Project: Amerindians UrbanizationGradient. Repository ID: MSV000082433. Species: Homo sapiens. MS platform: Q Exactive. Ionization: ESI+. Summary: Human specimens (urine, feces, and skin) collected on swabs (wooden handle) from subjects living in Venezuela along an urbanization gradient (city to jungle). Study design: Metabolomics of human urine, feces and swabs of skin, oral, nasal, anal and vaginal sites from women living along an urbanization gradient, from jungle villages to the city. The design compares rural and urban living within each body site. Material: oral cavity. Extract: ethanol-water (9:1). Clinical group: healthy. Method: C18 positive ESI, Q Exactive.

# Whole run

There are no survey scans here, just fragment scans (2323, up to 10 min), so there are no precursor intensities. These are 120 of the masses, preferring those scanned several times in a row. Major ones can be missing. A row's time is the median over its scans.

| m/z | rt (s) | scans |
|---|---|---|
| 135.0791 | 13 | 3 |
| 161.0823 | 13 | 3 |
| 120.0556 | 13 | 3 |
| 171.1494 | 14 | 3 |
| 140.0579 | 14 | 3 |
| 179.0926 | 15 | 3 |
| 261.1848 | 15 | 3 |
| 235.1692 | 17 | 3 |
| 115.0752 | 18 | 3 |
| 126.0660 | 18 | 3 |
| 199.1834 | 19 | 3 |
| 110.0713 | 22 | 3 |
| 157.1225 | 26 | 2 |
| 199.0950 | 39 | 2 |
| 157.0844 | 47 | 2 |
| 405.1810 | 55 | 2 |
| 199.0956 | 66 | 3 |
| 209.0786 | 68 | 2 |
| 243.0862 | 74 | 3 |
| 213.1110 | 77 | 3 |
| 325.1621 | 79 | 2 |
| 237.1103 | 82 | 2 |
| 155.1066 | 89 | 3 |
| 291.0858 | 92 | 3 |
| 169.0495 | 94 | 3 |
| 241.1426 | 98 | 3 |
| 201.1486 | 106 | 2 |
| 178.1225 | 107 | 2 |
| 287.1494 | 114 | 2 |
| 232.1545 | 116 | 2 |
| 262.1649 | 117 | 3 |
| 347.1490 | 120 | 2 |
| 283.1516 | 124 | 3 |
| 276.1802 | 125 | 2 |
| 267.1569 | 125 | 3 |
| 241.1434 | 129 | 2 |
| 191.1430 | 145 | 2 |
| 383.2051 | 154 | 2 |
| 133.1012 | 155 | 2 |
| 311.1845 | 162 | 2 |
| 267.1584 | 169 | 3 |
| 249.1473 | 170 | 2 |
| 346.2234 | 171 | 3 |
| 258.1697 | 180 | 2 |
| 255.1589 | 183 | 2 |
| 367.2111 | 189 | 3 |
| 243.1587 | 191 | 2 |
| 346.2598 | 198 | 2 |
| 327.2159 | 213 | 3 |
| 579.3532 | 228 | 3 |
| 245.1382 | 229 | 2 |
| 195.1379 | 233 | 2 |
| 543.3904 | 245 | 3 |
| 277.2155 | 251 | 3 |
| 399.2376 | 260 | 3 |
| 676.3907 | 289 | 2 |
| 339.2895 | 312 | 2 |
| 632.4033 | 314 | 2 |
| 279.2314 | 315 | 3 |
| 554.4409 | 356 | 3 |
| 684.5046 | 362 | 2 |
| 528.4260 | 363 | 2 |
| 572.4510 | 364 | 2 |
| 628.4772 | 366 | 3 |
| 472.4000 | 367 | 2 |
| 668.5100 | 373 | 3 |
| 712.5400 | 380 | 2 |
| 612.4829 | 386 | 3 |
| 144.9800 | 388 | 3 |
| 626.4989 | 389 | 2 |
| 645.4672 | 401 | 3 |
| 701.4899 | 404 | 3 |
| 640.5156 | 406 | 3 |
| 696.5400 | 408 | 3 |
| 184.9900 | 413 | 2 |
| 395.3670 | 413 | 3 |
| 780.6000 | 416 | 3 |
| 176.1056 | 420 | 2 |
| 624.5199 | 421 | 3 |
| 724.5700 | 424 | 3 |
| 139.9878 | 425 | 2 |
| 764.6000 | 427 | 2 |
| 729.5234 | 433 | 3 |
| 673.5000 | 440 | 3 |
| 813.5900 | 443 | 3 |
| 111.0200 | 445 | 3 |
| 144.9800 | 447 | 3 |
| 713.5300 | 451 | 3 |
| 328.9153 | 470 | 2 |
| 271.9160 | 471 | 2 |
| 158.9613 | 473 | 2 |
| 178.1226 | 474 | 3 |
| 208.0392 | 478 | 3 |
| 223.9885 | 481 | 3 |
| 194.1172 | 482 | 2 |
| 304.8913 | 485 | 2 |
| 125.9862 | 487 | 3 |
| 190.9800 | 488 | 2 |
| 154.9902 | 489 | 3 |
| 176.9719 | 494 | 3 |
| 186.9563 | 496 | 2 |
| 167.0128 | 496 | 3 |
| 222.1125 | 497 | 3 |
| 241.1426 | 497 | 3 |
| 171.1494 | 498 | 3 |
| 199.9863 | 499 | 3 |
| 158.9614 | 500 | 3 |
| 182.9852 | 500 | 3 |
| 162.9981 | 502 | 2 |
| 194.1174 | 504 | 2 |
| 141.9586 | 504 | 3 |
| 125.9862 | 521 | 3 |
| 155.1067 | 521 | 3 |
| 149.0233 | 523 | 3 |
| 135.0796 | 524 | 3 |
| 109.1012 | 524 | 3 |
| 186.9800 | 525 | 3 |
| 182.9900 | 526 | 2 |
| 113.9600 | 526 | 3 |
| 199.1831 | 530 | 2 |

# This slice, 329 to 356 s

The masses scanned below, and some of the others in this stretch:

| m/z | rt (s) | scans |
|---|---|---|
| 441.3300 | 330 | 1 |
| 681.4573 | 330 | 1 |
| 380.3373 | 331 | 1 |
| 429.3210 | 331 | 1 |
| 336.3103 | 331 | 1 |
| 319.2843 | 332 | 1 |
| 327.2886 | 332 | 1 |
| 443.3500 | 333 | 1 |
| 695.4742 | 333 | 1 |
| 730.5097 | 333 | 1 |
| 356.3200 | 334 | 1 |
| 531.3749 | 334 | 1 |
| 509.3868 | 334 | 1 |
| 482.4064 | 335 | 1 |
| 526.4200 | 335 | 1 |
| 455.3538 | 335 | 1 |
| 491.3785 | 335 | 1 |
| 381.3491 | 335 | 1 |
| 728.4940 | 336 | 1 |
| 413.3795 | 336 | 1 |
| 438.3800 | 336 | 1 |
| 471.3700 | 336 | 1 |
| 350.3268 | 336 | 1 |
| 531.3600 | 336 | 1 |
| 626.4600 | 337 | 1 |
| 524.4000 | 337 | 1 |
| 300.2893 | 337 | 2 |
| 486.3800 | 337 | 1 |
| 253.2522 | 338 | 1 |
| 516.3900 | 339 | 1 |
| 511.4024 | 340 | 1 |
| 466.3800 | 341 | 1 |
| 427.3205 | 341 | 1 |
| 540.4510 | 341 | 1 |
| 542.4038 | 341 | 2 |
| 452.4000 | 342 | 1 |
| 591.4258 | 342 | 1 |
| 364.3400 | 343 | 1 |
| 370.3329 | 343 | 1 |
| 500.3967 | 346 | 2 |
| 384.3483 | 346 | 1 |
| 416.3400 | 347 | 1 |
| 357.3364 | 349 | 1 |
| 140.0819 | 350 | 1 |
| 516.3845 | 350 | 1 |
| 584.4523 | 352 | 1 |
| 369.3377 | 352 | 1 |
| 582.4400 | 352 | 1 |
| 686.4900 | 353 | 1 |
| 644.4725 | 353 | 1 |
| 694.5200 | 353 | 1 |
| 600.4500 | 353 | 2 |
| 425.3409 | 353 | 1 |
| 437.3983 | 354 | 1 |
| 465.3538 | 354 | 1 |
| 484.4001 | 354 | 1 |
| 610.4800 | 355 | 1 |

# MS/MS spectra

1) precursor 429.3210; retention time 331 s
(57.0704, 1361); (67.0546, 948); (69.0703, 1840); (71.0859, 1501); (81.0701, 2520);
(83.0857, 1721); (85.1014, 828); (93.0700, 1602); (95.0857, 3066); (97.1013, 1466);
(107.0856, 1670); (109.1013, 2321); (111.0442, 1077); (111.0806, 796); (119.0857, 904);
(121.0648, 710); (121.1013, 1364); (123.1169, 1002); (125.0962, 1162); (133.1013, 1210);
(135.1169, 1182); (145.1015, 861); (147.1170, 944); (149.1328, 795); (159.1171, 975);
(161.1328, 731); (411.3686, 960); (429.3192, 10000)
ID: Ion formula probably C22H46NaO6+. Another ion of the same compound would help confirm this.
Peaks: 57.0704 = C4H9+; 67.0546 = C5H7+; 69.0703 = C5H9+; 71.0859 = C5H11+; 81.0701 = C6H9+; 83.0857 = C6H11+; 85.1014 = C6H13+; 93.0700 = C7H9+; 95.0857 = C7H11+; 97.1013 = C7H13+; 107.0856 = C8H11+; 109.1013 = C8H13+; 111.0442 = C6H7O2+; 111.0806 = C7H11O+; 119.0857 = C9H11+; 121.0648 = C8H9O+; 123.1169 = C9H15+; 135.1169 = C10H15+; 145.1015 = C11H13+; 147.1170 = C11H15+; 149.1328 = C11H17+; 159.1171 = C12H15+; 161.1328 = C12H17+; 429.3192 = C22H46NaO6+ precursor

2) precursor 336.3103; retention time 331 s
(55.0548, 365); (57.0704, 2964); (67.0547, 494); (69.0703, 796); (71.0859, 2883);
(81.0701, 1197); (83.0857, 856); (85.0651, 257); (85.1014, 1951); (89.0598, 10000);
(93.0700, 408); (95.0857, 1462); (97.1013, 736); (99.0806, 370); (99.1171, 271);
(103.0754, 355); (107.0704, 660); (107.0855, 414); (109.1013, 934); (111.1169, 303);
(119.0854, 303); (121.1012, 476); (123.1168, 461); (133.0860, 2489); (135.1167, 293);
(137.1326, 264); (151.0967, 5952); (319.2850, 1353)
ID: Likely Triethylene Glycol Monododecyl Ether, CCCCCCCCCCCCOCCOCCOCCO or a close isomer (C18H38O4, [M+NH4]+).
Peaks: 57.0704 = C4H9+; 67.0547 = C5H7+; 69.0703 = C5H9+; 71.0859 = C5H11+; 81.0701 = C6H9+; 83.0857 = C6H11+; 85.1014 = C6H13+; 93.0700 = C7H9+; 95.0857 = C7H11+; 97.1013 = C7H13+; 107.0704 = C4H11O3+; 107.0855 = C8H11+; 109.1013 = C8H13+; 123.1168 = C9H15+; 151.0967 = C6H15O4+; 319.2850 = C18H39O4+ (loss of NH3)

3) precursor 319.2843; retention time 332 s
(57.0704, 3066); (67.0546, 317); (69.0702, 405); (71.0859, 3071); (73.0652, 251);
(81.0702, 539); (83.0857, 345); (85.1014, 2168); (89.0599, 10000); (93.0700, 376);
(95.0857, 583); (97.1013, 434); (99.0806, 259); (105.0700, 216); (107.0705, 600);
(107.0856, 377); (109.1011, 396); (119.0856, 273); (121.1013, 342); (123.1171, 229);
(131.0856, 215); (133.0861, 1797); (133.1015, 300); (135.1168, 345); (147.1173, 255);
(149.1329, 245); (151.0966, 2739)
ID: Elutes with scan 2, and the two masses fit one molecule, C18H38O4, as [M+NH4]+ there and [M+H]+ here. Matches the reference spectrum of Triethylene Glycol Monododecyl Ether. Formula C18H38O4, ion [M+H]+, structure C(CCCC)CCCCCCCOCCOCCOCCO. Branching and double-bond position are not determined by this spectrum.
Peaks: 57.0704 = C4H9+; 71.0859 = C5H11+; 73.0652 = C4H9O+; 85.1014 = C6H13+; 97.1013 = C7H13+; 107.0705 = C4H11O3+; 151.0966 = C6H15O4+

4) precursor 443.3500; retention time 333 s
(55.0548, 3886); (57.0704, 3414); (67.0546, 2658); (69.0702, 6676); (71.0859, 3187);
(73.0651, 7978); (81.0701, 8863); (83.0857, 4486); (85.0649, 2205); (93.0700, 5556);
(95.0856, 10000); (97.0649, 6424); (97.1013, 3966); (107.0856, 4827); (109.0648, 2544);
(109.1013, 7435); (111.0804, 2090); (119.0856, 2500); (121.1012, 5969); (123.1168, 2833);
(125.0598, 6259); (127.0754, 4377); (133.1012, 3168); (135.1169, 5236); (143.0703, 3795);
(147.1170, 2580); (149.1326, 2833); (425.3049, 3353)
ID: Small ions: 149.1326 C11H17+, 147.1170 C11H15+, 135.1169 C10H15+, 123.1168 C9H15+, 119.0856 C9H11+, 109.1013 C8H13+, 107.0856 C8H11+, 97.1013 C7H13+, 95.0856 C7H11+, 93.0700 C7H9+, 83.0857 C6H11+, 81.0701 C6H9+, 73.0651 C4H9O+, 71.0859 C5H11+, 69.0702 C5H9+, 67.0546 C5H7+, 57.0704 C4H9+, 55.0548 C4H7+. Candidate ion formulas, none certain: C29H47O3+ 0.43. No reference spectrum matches.

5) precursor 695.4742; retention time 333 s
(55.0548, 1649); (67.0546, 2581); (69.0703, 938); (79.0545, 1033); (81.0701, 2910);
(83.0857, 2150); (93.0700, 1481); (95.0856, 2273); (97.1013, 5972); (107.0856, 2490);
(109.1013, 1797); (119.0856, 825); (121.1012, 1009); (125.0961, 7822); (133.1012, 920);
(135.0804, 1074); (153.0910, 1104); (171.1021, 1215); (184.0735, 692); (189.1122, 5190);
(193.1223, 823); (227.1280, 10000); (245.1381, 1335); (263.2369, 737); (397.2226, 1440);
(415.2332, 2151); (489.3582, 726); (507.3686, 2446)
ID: Small ions: 171.1021 C9H15O3+, 119.0856 C9H11+, 109.1013 C8H13+, 107.0856 C8H11+, 97.1013 C7H13+, 95.0856 C7H11+, 93.0700 C7H9+, 83.0857 C6H11+, 81.0701 C6H9+, 79.0545 C6H7+, 69.0703 C5H9+, 67.0546 C5H7+, 55.0548 C4H7+. Candidate ion formulas, none certain: C39H67O10+ 0.47. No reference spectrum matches.

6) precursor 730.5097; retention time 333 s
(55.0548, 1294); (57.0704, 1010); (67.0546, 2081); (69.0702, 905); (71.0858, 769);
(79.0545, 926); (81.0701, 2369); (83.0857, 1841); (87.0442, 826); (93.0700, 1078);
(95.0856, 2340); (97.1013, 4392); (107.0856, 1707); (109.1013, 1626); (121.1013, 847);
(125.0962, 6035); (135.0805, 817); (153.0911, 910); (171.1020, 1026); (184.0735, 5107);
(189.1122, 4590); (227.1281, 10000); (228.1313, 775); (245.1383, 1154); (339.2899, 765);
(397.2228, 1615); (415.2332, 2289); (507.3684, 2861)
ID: Small ions: 171.1020 C9H15O3+, 109.1013 C8H13+, 107.0856 C8H11+, 97.1013 C7H13+, 95.0856 C7H11+, 93.0700 C7H9+, 87.0442 C4H7O2+, 83.0857 C6H11+, 81.0701 C6H9+, 79.0545 C6H7+, 71.0858 C5H11+, 69.0702 C5H9+, 67.0546 C5H7+, 57.0704 C4H9+, 55.0548 C4H7+. No formula scored well. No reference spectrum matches.

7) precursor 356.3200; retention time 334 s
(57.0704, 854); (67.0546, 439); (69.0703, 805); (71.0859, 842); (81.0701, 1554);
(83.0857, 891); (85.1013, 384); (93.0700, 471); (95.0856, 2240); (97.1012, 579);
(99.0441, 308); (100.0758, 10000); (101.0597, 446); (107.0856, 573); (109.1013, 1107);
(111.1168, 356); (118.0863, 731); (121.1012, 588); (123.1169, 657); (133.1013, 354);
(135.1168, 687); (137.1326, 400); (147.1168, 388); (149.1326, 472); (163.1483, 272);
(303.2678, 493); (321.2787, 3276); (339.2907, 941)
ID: Small ions: 135.1168 C10H15+, 123.1169 C9H15+, 118.0863 C5H12NO2+, 109.1013 C8H13+, 107.0856 C8H11+, 97.1012 C7H13+, 95.0856 C7H11+, 83.0857 C6H11+, 81.0701 C6H9+, 71.0859 C5H11+, 69.0703 C5H9+, 57.0704 C4H9+. No formula scored well. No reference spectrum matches.

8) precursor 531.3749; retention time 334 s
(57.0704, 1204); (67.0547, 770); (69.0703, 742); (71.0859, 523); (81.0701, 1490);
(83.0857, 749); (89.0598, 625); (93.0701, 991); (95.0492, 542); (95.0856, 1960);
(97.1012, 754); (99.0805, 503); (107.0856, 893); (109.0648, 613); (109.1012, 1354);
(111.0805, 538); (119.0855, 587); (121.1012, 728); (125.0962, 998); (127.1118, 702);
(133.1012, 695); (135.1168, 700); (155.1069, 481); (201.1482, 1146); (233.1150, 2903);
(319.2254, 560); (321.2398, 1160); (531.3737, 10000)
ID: Small ions: 135.1168 C10H15+, 119.0855 C9H11+, 109.1012 C8H13+, 107.0856 C8H11+, 97.1012 C7H13+, 95.0856 C7H11+, 93.0701 C7H9+, 89.0598 C4H9O2+, 83.0857 C6H11+, 81.0701 C6H9+, 71.0859 C5H11+, 69.0703 C5H9+, 67.0547 C5H7+, 57.0704 C4H9+. Possible markers: 89.0598 (polyethylene glycol unit). Candidate ion formulas, none certain: C26H51N4O7+ 0.12. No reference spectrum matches.

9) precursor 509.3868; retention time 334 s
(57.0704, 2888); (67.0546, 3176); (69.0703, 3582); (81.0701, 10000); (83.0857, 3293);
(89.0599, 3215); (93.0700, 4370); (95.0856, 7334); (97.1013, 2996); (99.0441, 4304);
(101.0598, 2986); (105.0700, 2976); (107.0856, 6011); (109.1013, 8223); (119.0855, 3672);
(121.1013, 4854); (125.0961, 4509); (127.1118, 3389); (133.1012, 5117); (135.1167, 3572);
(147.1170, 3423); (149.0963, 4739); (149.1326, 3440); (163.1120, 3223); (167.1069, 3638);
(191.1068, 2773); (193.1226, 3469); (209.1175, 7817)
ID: Ion C30H53O6+, likely [M+H]+ of C30H52O6; structure open. A better scan would help confirm this.
Peaks: 57.0704 = C4H9+; 67.0546 = C5H7+; 69.0703 = C5H9+; 81.0701 = C6H9+; 83.0857 = C6H11+; 93.0700 = C7H9+; 95.0856 = C7H11+; 97.1013 = C7H13+; 99.0441 = C5H7O2+; 101.0598 = C5H9O2+; 105.0700 = C8H9+; 107.0856 = C8H11+; 109.1013 = C8H13+; 119.0855 = C9H11+; 127.1118 = C8H15O+; 135.1167 = C10H15+; 147.1170 = C11H15+; 149.1326 = C11H17+; 163.1120 = C11H15O+; 167.1069 = C10H15O2+; 191.1068 = C12H15O2+; 193.1226 = C12H17O2+; 209.1175 = C12H17O3+

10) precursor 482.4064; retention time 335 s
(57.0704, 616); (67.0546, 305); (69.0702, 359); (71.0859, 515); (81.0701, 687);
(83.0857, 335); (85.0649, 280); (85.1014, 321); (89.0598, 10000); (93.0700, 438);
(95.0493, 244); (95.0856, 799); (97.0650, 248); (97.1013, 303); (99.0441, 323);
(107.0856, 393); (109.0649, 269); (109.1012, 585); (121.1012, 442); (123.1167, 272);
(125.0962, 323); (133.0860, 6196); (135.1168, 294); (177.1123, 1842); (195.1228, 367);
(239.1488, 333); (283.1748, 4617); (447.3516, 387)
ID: Ion C25H56NO7+, likely [M+NH4]+ of C25H52O7; structure open. Likely class: Organooxygen compounds. A better scan would help confirm this.
Peaks: 57.0704 = C4H9+; 71.0859 = C5H11+; 81.0701 = C6H9+; 93.0700 = C7H9+; 95.0856 = C7H11+; 109.1012 = C8H13+; 283.1748 = C12H27O7+
Possible structures for C25H52O7 [M+NH4]+ (probability): 22% CCCCCCCCCCCCCOCCOCCOCCOCCOCCOCCO; 6% CCCCCCCCCCCC(C)OCCOCCOCCOCCOCCOCCO (in silico); 72% other

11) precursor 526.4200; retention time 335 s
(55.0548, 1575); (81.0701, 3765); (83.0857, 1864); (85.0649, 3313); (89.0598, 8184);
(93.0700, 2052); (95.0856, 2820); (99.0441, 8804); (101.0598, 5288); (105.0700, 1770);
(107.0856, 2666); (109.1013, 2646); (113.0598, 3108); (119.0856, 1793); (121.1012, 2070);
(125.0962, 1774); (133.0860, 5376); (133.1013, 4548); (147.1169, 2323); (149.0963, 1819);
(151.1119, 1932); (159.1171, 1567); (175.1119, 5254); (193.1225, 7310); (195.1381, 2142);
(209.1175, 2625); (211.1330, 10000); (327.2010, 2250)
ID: Small ions: 159.1171 C12H15+, 147.1169 C11H15+, 119.0856 C9H11+, 109.1013 C8H13+, 107.0856 C8H11+, 105.0700 C8H9+, 95.0856 C7H11+, 93.0700 C7H9+, 89.0598 C4H9O2+, 83.0857 C6H11+, 81.0701 C6H9+, 55.0548 C4H7+. Possible markers: 89.0598 (polyethylene glycol unit). No formula scored well. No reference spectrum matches.

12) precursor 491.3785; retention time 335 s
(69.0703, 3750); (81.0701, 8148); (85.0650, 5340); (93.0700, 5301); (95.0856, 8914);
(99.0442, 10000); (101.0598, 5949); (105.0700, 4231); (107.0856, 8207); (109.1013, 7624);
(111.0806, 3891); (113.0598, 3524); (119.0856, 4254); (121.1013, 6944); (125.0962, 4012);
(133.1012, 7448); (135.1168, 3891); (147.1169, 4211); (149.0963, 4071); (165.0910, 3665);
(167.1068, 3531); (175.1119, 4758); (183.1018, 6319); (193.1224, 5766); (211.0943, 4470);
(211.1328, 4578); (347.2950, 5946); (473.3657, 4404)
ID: Small ions: 147.1169 C11H15+, 135.1168 C10H15+, 119.0856 C9H11+, 109.1013 C8H13+, 107.0856 C8H11+, 105.0700 C8H9+, 95.0856 C7H11+, 93.0700 C7H9+, 81.0701 C6H9+, 69.0703 C5H9+. No formula scored well. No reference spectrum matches.

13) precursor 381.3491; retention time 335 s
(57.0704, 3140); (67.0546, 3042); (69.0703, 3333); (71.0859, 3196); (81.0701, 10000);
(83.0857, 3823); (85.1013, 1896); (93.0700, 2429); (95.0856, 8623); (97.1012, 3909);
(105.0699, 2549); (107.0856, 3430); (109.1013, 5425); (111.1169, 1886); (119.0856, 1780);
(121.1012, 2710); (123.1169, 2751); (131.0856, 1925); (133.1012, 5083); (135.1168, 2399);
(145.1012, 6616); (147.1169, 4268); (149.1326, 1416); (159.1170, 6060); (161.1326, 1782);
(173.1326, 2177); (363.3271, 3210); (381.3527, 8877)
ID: Ion C28H45+, likely [M+H-2H2O]+ of C28H48O2; structure open.
Peaks: 57.0704 = C4H9+; 67.0546 = C5H7+; 69.0703 = C5H9+; 71.0859 = C5H11+; 81.0701 = C6H9+; 83.0857 = C6H11+; 85.1013 = C6H13+; 93.0700 = C7H9+; 95.0856 = C7H11+; 97.1012 = C7H13+; 105.0699 = C8H9+; 107.0856 = C8H11+; 109.1013 = C8H13+; 111.1169 = C8H15+; 119.0856 = C9H11+; 123.1169 = C9H15+; 131.0856 = C10H11+; 135.1168 = C10H15+; 145.1012 = C11H13+; 147.1169 = C11H15+; 149.1326 = C11H17+; 159.1170 = C12H15+; 161.1326 = C12H17+; 173.1326 = C13H17+; 381.3527 = C28H45+ precursor

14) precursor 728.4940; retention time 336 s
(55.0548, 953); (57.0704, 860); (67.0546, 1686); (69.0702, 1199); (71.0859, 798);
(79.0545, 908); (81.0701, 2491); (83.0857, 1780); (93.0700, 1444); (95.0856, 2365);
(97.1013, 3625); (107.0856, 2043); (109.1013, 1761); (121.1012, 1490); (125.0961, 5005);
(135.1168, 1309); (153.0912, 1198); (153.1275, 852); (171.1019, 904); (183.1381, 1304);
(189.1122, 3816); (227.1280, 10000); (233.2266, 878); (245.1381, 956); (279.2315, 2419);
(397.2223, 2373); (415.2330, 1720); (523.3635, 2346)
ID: Ion formula probably C39H70NO11+.
Peaks: 55.0548 = C4H7+; 57.0704 = C4H9+; 67.0546 = C5H7+; 69.0702 = C5H9+; 71.0859 = C5H11+; 79.0545 = C6H7+; 81.0701 = C6H9+; 83.0857 = C6H11+; 93.0700 = C7H9+; 95.0856 = C7H11+; 97.1013 = C7H13+; 107.0856 = C8H11+; 109.1013 = C8H13+; 135.1168 = C10H15+; 153.1275 = C10H17O+; 171.1019 = C9H15O3+; 183.1381 = C11H19O2+; 189.1122 = C9H17O4+; 227.1280 = C12H19O4+; 233.2266 = C17H29+; 245.1381 = C12H21O5+; 279.2315 = C18H31O2+; 397.2223 = C21H33O7+; 415.2330 = C21H35O8+; 523.3635 = C30H51O7+

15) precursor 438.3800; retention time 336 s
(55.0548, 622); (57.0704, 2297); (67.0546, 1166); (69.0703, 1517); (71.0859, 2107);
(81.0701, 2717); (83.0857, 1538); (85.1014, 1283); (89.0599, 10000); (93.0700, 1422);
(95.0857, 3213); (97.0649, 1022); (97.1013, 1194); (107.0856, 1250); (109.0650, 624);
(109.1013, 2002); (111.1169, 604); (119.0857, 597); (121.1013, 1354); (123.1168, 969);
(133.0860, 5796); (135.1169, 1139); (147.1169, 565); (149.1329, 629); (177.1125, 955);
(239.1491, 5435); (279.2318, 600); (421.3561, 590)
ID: Ion C23H52NO6+, likely [M+NH4]+ of C23H48O6; structure open. A better scan would help confirm this.
Peaks: 55.0548 = C4H7+; 57.0704 = C4H9+; 67.0546 = C5H7+; 69.0703 = C5H9+; 71.0859 = C5H11+; 81.0701 = C6H9+; 83.0857 = C6H11+; 85.1014 = C6H13+; 93.0700 = C7H9+; 95.0857 = C7H11+; 97.0649 = C6H9O+; 97.1013 = C7H13+; 107.0856 = C8H11+; 109.0650 = C7H9O+; 109.1013 = C8H13+; 111.1169 = C8H15+; 119.0857 = C9H11+; 123.1168 = C9H15+; 135.1169 = C10H15+; 147.1169 = C11H15+; 149.1329 = C11H17+; 239.1491 = C10H23O6+
Possible structures for C23H48O6 [M+NH4]+ (probability): 18% 2-[2-[2-[2-(2-tridecoxyethoxy)ethoxy]ethoxy]ethoxy]ethanol, CCCCCCCCCCCCCOCCOCCOCCOCCOCCO; 82% other

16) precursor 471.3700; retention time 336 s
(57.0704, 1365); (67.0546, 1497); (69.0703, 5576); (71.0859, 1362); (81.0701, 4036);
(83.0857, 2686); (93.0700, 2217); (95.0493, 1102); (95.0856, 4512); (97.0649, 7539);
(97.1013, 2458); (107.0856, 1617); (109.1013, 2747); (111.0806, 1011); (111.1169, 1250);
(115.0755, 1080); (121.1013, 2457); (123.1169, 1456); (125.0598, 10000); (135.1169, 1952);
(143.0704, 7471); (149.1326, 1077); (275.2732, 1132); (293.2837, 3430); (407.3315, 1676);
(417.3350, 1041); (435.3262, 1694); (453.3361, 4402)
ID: Small ions: 149.1326 C11H17+, 135.1169 C10H15+, 123.1169 C9H15+, 111.1169 C8H15+, 109.1013 C8H13+, 107.0856 C8H11+, 97.1013 C7H13+, 95.0856 C7H11+, 93.0700 C7H9+, 83.0857 C6H11+, 81.0701 C6H9+, 71.0859 C5H11+, 69.0703 C5H9+, 67.0546 C5H7+, 57.0704 C4H9+. Candidate ion formulas, none certain: C27H51O6+ 0.12. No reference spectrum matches.

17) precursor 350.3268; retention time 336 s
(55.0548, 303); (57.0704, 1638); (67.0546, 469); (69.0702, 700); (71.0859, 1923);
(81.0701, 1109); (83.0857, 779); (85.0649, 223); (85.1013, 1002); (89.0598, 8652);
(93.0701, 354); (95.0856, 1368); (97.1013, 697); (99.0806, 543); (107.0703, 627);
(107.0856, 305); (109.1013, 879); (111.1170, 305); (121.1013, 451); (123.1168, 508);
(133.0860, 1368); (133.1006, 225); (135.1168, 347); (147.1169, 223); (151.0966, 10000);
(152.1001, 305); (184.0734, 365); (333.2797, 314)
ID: Tentatively 2-[2-(2-tridecoxyethoxy)ethoxy]ethanol, CCCCCCCCCCCCCOCCOCCOCCO or a related isomer (C19H40O4, [M+NH4]+).
Peaks: 57.0704 = C4H9+; 67.0546 = C5H7+; 69.0702 = C5H9+; 71.0859 = C5H11+; 81.0701 = C6H9+; 83.0857 = C6H11+; 85.1013 = C6H13+; 95.0856 = C7H11+; 97.1013 = C7H13+; 99.0806 = C6H11O+; 107.0703 = C4H11O3+; 109.1013 = C8H13+; 123.1168 = C9H15+; 151.0966 = C6H15O4+

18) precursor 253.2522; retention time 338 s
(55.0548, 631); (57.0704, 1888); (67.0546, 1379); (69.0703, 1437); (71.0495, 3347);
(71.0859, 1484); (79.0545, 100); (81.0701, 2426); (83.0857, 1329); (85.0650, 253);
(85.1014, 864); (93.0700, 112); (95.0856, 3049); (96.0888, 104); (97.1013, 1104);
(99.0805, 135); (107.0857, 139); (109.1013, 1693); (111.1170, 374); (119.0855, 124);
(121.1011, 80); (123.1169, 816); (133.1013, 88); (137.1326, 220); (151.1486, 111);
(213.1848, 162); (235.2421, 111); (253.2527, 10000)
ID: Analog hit: stearic acid | CCCCCCCCCCCCCCCCCC(=O)O | [M+H-H2O]+ | delta -14.0157 | -CH2. That gives C17H33O+. The formula is firmer than the structure.
Peaks: 55.0548 = C4H7+; 57.0704 = C4H9+; 67.0546 = C5H7+; 69.0703 = C5H9+; 71.0495 = C4H7O+; 71.0859 = C5H11+; 79.0545 = C6H7+; 81.0701 = C6H9+; 83.0857 = C6H11+; 85.0650 = C5H9O+; 85.1014 = C6H13+; 93.0700 = C7H9+; 95.0856 = C7H11+; 97.1013 = C7H13+; 99.0805 = C6H11O+; 109.1013 = C8H13+; 111.1170 = C8H15+; 123.1169 = C9H15+; 137.1326 = C10H17+; 151.1486 = C11H19+; 235.2421 = C17H31+ (loss of H2O); 253.2527 = C17H33O+ precursor

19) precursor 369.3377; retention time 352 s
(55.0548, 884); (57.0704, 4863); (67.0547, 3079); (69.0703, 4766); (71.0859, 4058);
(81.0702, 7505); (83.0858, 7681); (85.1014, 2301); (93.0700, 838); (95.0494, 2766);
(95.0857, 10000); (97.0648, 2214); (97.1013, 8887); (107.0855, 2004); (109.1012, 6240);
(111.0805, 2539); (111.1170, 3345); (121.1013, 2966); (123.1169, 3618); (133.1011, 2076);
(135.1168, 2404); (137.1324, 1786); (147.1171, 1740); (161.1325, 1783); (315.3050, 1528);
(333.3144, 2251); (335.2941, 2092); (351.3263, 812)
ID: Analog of FA 22:1; mass difference +30.0106, +CH2O. Formula C23H44O3, [M+H]+. Treat the relationship as a lead only.
Peaks: 55.0548 = C4H7+; 57.0704 = C4H9+; 67.0547 = C5H7+; 69.0703 = C5H9+; 71.0859 = C5H11+; 81.0702 = C6H9+; 83.0858 = C6H11+; 85.1014 = C6H13+; 93.0700 = C7H9+; 95.0857 = C7H11+; 97.0648 = C6H9O+; 97.1013 = C7H13+; 107.0855 = C8H11+; 109.1012 = C8H13+; 111.0805 = C7H11O+; 111.1170 = C8H15+; 123.1169 = C9H15+; 135.1168 = C10H15+; 137.1324 = C10H17+; 333.3144 = C23H41O+ (loss of 2 H2O); 351.3263 = C23H43O2+ (loss of H2O)

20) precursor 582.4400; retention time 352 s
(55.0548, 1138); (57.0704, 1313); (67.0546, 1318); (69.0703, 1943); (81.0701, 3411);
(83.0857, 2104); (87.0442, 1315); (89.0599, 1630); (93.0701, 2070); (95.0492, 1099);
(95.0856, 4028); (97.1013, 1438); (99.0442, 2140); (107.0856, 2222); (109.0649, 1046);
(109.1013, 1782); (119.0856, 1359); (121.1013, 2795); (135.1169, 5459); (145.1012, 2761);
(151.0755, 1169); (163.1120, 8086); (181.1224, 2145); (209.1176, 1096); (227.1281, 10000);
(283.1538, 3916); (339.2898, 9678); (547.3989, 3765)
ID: Ion C33H60NO7+, likely [M+NH4]+ of C33H56O7; structure open.
Peaks: 55.0548 = C4H7+; 57.0704 = C4H9+; 67.0546 = C5H7+; 69.0703 = C5H9+; 81.0701 = C6H9+; 83.0857 = C6H11+; 87.0442 = C4H7O2+; 93.0701 = C7H9+; 95.0492 = C6H7O+; 95.0856 = C7H11+; 97.1013 = C7H13+; 99.0442 = C5H7O2+; 107.0856 = C8H11+; 109.0649 = C7H9O+; 109.1013 = C8H13+; 119.0856 = C9H11+; 135.1169 = C10H15+; 145.1012 = C11H13+; 151.0755 = C9H11O2+; 163.1120 = C11H15O+; 181.1224 = C11H17O2+; 209.1176 = C12H17O3+; 227.1281 = C12H19O4+; 283.1538 = C15H23O5+; 339.2898 = C21H39O3+; 547.3989 = C33H55O6+ (loss of H2O + NH3)

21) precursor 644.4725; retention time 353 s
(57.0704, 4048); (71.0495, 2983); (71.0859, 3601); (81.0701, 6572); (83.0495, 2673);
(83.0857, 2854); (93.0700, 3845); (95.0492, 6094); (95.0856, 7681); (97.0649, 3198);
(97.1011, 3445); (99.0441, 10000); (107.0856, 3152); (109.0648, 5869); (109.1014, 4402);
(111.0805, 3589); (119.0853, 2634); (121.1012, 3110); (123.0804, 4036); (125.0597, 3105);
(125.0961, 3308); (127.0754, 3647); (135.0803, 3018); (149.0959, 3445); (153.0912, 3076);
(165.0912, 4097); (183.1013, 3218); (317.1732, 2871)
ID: Ion C35H66NO9+, likely [M+NH4]+ of C35H62O9; structure open.
Peaks: 57.0704 = C4H9+; 71.0495 = C4H7O+; 71.0859 = C5H11+; 81.0701 = C6H9+; 83.0495 = C5H7O+; 83.0857 = C6H11+; 93.0700 = C7H9+; 95.0492 = C6H7O+; 95.0856 = C7H11+; 97.0649 = C6H9O+; 97.1011 = C7H13+; 99.0441 = C5H7O2+; 107.0856 = C8H11+; 109.0648 = C7H9O+; 109.1014 = C8H13+; 111.0805 = C7H11O+; 119.0853 = C9H11+; 125.0597 = C7H9O2+; 127.0754 = C7H11O2+; 165.0912 = C10H13O2+; 183.1013 = C10H15O3+; 317.1732 = C19H25O4+

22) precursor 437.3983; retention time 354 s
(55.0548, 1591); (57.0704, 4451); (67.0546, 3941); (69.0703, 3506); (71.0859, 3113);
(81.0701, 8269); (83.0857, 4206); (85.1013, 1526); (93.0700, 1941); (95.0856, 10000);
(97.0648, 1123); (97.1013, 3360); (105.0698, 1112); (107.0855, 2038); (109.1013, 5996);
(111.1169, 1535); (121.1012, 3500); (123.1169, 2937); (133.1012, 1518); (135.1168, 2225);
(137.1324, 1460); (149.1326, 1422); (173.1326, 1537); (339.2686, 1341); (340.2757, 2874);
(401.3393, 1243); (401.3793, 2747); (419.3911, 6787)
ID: Composition C28H53O3+; not identified further.
Peaks: 55.0548 = C4H7+; 57.0704 = C4H9+; 67.0546 = C5H7+; 69.0703 = C5H9+; 71.0859 = C5H11+; 81.0701 = C6H9+; 83.0857 = C6H11+; 85.1013 = C6H13+; 93.0700 = C7H9+; 95.0856 = C7H11+; 97.0648 = C6H9O+; 97.1013 = C7H13+; 105.0698 = C8H9+; 107.0855 = C8H11+; 109.1013 = C8H13+; 111.1169 = C8H15+; 123.1169 = C9H15+; 135.1168 = C10H15+; 137.1324 = C10H17+; 149.1326 = C11H17+; 173.1326 = C13H17+; 401.3793 = C28H49O+ (loss of 2 H2O); 419.3911 = C28H51O2+ (loss of H2O)

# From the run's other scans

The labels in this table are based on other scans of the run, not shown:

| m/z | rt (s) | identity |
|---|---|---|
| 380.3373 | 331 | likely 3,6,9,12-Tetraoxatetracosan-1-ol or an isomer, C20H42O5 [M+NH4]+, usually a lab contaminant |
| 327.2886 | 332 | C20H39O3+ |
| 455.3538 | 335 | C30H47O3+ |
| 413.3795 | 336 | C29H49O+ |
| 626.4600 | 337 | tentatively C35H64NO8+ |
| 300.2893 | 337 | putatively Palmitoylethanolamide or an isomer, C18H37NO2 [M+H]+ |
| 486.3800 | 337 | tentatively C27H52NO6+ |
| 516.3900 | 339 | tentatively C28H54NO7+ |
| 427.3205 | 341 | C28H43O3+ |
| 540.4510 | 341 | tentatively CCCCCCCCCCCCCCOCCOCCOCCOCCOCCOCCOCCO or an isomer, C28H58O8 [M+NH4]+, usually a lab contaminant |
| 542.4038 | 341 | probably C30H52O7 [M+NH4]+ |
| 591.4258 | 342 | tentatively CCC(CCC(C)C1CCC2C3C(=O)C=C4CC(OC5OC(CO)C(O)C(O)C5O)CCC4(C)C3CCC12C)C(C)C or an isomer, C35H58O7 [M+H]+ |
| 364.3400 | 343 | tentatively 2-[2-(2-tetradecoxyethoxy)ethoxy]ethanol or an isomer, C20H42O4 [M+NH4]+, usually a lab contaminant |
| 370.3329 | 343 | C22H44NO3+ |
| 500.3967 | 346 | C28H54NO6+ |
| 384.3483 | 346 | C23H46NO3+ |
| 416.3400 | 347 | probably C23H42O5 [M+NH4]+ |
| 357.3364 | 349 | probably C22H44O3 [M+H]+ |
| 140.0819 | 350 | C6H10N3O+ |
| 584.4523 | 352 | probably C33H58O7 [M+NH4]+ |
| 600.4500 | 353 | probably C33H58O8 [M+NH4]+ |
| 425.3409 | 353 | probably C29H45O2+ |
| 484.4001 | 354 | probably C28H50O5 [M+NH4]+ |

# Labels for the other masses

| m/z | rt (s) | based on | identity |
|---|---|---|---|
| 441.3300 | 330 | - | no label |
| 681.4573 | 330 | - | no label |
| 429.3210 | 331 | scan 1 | tentatively C22H46NaO6+ |
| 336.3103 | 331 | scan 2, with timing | probably [M+NH4]+ of the molecule that gives 319.2843 (putatively Triethylene Glycol Monododecyl Ether or an isomer), usually a lab contaminant |
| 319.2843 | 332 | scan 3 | putatively Triethylene Glycol Monododecyl Ether or an isomer, C18H38O4 [M+H]+, usually a lab contaminant |
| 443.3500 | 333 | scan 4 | no label |
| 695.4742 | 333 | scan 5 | no label |
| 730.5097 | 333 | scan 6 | no label |
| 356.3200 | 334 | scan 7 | no label |
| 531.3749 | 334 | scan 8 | no label |
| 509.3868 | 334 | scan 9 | probably C30H52O6 [M+H]+ |
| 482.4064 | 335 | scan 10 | probably C25H52O7 [M+NH4]+ |
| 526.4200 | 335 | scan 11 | no label |
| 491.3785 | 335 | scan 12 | no label |
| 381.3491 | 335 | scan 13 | probably C28H48O2 [M+H-2H2O]+ |
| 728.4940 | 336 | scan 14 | tentatively C39H70NO11+ |
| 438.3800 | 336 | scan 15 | probably C23H48O6 [M+NH4]+ |
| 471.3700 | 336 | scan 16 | no label |
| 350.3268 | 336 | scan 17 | tentatively 2-[2-(2-tridecoxyethoxy)ethoxy]ethanol or an isomer, C19H40O4 [M+NH4]+, usually a lab contaminant |
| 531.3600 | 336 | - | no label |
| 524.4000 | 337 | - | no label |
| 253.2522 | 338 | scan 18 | C17H33O+ |
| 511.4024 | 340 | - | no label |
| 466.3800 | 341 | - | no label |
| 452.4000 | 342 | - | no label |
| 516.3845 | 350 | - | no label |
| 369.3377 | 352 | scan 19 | probably C23H44O3 [M+H]+ |
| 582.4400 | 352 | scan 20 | probably C33H56O7 [M+NH4]+ |
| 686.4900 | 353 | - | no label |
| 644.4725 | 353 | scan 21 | probably C35H62O9 [M+NH4]+ |
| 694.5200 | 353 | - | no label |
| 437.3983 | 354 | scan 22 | C28H53O3+ |
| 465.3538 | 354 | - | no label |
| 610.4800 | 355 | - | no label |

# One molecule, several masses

- At 332 s, 2 masses probably come from one molecule, putatively Triethylene Glycol Monododecyl Ether or an isomer (C18H38O4), usually a lab contaminant: 319.2843 [M+H]+ and 336.3103 [M+NH4]+.